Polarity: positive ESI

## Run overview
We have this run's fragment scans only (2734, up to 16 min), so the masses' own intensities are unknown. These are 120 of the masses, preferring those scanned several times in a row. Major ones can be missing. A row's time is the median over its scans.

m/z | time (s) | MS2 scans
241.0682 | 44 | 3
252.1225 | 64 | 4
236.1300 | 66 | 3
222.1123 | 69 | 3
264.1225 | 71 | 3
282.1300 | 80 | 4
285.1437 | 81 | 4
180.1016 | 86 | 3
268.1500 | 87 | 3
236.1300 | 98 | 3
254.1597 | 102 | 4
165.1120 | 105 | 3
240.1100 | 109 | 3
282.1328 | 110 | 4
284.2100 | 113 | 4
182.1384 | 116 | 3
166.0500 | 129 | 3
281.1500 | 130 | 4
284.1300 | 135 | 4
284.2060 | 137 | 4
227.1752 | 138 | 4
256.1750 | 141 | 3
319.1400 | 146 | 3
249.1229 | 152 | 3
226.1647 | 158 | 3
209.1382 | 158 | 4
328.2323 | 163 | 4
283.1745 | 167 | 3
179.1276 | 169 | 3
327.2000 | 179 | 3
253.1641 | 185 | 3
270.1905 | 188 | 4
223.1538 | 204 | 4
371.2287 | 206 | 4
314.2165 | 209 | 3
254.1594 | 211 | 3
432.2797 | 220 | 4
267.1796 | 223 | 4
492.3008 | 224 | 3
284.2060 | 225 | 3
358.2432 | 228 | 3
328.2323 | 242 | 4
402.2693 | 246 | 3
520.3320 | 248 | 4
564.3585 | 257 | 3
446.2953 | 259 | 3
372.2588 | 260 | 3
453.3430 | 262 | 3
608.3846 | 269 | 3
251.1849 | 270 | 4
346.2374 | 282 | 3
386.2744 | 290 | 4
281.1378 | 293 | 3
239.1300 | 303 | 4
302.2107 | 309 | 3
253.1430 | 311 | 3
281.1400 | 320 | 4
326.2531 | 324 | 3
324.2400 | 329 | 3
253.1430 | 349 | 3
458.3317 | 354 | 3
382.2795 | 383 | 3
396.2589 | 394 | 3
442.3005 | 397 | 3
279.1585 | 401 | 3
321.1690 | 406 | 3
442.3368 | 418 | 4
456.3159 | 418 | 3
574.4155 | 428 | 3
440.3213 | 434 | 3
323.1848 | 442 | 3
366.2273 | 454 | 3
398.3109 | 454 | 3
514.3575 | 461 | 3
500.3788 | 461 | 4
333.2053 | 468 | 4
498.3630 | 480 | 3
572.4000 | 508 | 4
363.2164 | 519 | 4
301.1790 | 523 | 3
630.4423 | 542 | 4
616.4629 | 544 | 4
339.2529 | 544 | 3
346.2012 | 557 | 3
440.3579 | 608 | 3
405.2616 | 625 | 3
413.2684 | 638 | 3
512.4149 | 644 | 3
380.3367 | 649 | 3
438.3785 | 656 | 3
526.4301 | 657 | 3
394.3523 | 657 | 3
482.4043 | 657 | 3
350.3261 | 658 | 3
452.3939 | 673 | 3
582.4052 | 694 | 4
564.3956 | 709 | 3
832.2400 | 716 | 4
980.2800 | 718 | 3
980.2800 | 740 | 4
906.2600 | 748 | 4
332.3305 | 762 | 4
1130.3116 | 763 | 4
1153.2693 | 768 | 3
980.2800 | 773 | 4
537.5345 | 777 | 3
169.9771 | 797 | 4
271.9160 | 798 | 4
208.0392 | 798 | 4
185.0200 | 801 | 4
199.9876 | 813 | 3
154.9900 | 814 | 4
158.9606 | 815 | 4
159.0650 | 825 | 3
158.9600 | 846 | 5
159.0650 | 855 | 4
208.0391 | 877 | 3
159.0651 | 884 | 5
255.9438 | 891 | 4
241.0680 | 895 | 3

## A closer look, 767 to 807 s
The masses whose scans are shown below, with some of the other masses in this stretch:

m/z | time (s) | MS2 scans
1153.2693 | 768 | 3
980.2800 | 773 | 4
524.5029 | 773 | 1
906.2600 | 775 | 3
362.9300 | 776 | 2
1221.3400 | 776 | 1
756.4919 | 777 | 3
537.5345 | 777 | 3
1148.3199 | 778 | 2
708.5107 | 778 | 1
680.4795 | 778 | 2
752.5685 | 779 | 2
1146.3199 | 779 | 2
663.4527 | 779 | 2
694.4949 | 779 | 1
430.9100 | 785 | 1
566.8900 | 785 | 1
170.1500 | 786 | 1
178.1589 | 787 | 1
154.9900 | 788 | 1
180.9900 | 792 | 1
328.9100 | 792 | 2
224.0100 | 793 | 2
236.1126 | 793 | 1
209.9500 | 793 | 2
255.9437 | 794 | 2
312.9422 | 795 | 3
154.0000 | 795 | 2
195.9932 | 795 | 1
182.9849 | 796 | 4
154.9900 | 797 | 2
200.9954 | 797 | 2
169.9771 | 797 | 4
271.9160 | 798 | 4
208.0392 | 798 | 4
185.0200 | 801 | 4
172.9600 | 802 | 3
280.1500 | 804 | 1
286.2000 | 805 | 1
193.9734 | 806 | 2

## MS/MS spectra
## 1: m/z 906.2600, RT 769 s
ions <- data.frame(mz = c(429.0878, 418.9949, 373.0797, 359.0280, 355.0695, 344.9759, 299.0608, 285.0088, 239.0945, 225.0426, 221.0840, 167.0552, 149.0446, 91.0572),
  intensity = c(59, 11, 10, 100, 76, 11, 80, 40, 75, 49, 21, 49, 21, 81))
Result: Reads as siloxane background ion. (p = 0.95)

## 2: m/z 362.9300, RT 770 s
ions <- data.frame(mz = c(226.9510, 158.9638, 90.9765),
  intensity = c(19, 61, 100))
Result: Reads as salt cluster ion. (p = 0.97)

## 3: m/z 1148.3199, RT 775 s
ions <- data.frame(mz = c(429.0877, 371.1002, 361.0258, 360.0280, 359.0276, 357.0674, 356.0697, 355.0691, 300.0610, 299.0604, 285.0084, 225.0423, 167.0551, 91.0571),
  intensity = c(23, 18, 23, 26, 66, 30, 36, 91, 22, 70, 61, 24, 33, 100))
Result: Reads as siloxane background ion. (p = 0.95)

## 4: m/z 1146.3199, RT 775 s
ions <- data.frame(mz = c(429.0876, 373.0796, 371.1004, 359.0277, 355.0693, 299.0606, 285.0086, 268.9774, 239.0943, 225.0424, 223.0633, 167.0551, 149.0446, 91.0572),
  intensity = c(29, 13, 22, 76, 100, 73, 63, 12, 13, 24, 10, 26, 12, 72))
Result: Reads as siloxane background ion. (p = 0.95)

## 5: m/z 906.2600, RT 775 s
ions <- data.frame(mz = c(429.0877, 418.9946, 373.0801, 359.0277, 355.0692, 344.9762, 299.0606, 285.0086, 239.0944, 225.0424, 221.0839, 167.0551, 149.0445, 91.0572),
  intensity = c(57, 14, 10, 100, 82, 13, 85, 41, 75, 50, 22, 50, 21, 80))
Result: Reads as siloxane background ion. (p = 0.95)

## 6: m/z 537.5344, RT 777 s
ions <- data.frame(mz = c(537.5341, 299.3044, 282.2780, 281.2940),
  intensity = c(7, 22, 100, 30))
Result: [M+H]+ of C34H68N2O2; probably N-[2-(hexadecanoylamino)ethyl]hexadecanamide, CCCCCCCCCCCCCCCC(=O)NCCNC(=O)CCCCCCCCCCCCCCC or a near isomer. (p = 0.73).
Annotated peaks:
281.2940 C18H37N2+
282.2780 C18H36NO+
299.3044 C18H39N2O+
537.5341 precursor

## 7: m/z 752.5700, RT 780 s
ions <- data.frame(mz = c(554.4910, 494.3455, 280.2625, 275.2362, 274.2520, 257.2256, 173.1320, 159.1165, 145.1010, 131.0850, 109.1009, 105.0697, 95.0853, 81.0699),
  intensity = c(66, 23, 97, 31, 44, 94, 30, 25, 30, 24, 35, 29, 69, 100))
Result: A weak lead: HexCer 37:4;O3, C43H77NO9, [M+H]+. This scan alone may not settle the call. (p = 0.55).
Annotated peaks:
81.0699 C6H9+
95.0853 C7H11+
105.0697 C8H9+
109.1009 C8H13+
131.0850 C10H11+
173.1320 C13H17+
257.2256 C19H29+
274.2520 C19H32N+
275.2362 C19H31O+
280.2625 C18H34NO+
494.3455 C28H48NO6+
554.4910 C37H64NO2+

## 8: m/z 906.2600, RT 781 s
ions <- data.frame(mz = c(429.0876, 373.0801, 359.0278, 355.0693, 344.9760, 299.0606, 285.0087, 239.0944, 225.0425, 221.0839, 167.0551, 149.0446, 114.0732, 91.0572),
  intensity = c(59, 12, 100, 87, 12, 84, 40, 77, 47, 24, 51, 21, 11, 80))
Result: Reads as siloxane background ion. (p = 0.95)

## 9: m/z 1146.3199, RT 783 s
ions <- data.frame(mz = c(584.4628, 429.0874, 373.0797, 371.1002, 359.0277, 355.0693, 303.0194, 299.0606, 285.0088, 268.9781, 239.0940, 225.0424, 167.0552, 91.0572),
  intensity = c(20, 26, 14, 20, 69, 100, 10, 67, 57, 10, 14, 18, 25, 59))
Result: Reads as siloxane background ion. (p = 0.95)

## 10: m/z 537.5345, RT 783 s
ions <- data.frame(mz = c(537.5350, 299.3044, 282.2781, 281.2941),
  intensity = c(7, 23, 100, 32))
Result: [M+H]+ of C34H68N2O2; probably N-[2-(hexadecanoylamino)ethyl]hexadecanamide, CCCCCCCCCCCCCCCC(=O)NCCNC(=O)CCCCCCCCCCCCCCC or a near isomer. (p = 0.73).
Annotated peaks:
281.2941 C18H37N2+
282.2781 C18H36NO+
299.3044 C18H39N2O+
537.5350 precursor

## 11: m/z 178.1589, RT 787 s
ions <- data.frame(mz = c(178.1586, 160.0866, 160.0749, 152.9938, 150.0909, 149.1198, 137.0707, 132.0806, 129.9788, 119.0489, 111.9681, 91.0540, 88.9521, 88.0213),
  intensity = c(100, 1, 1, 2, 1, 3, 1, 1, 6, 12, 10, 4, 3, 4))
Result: Tentative composition C12H20N+.

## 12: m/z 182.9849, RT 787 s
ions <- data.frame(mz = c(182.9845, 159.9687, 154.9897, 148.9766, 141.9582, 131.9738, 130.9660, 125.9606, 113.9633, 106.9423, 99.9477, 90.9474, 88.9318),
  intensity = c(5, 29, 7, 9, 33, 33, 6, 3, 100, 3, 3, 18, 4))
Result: Reads as inorganic or metal-containing ion. (p = 0.80)

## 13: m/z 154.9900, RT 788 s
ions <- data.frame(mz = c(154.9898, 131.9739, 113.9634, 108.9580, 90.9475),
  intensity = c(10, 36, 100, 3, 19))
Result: Reads as inorganic or metal-containing ion. (p = 0.80)

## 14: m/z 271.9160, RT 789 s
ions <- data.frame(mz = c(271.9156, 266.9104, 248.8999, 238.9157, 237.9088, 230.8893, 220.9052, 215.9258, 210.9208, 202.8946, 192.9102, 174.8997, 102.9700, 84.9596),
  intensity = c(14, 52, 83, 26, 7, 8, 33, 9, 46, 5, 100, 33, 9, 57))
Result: Reads as inorganic or metal-containing ion. (p = 0.80)

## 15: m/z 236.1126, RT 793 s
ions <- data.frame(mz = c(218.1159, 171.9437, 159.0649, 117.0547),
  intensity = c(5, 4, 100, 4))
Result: [M+NH4]+ of C9H14O6, probably triacetin, CC(=O)OCC(COC(C)=O)OC(C)=O. (p = 0.81).
Annotated peaks:
159.0649 C7H11O4+ loss of C2H7NO2
Candidates for C9H14O6 [M+NH4]+, with the chance of each:
81% triacetin, CC(=O)OCC(COC(C)=O)OC(C)=O
4% 1,1-diacetyloxypropan-2-yl acetate, CC(=O)OC(C)C(OC(C)=O)OC(C)=O
15% other

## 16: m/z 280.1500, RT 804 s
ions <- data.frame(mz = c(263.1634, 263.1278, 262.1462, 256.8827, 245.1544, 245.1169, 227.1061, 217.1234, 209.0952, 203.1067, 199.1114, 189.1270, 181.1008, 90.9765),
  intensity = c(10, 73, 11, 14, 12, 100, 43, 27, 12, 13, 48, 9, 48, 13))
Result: No confident formula. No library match.

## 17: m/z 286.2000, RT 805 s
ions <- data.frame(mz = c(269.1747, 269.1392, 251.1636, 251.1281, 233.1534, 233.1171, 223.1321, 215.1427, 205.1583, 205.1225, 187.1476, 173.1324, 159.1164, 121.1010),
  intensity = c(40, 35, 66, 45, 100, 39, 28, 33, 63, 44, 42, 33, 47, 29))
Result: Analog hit: a known compound | C=CC(C)(O)CCC=C(C)C1CC=C(C)C(=O)O1 | [M+NH4]+ | delta +18.0106 | +H2O. Ion formula C15H28NO4+. The formula is firmer than the structure.
Annotated peaks:
173.1324 C13H17+
187.1476 C14H19+
205.1225 C13H17O2+
205.1583 C14H21O+
215.1427 C15H19O+
233.1534 C15H21O2+ loss of 2 H2O + NH3
251.1636 C15H23O3+ loss of H2O + NH3

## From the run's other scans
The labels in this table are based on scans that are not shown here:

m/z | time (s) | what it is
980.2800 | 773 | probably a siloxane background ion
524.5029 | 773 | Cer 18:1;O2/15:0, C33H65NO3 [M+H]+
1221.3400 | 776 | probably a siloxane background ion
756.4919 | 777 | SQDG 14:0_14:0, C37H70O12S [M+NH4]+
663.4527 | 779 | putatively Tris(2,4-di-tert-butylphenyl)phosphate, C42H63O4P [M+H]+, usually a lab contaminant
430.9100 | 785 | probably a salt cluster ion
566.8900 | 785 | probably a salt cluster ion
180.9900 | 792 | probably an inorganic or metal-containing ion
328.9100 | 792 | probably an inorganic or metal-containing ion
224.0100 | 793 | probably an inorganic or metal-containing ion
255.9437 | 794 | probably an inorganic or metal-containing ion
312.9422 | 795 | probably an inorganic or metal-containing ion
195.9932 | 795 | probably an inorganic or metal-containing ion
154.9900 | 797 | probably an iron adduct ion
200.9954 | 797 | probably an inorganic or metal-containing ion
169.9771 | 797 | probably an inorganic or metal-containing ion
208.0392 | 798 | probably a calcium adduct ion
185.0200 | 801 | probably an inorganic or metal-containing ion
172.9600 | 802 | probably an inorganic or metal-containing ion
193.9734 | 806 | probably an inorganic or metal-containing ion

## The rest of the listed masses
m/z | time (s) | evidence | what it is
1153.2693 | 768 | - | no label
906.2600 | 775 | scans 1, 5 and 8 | probably a siloxane background ion
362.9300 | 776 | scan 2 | probably a salt cluster ion
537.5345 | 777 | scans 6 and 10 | likely N-[2-(hexadecanoylamino)ethyl]hexadecanamide or an isomer, C34H68N2O2 [M+H]+, usually a lab contaminant
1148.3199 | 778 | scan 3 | probably a siloxane background ion
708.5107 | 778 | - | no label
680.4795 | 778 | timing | probably [M+NH4]+ of the molecule that gives 663.4527 (putatively Tris(2,4-di-tert-butylphenyl)phosphate), usually a lab contaminant
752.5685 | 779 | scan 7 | tentatively HexCer 37:4;O3, C43H77NO9 [M+H]+
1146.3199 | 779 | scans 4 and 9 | probably a siloxane background ion
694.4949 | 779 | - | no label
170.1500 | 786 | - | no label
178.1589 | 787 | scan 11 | tentatively C12H20N+
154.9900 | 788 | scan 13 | probably an inorganic or metal-containing ion
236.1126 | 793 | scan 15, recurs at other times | likely triacetin, C9H14O6 [M+NH4]+ (perhaps background, or a peak's tail)
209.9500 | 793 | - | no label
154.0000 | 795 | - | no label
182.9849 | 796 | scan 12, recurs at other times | probably an inorganic or metal-containing ion (perhaps background, or a peak's tail)
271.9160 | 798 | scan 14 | probably an inorganic or metal-containing ion
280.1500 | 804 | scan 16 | no label
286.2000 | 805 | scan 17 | C15H28NO4+

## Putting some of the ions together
- At 779 s, 2 masses probably come from one molecule, putatively Tris(2,4-di-tert-butylphenyl)phosphate (C42H63O4P), usually a lab contaminant: 663.4527 [M+H]+ and 680.4795 [M+NH4]+.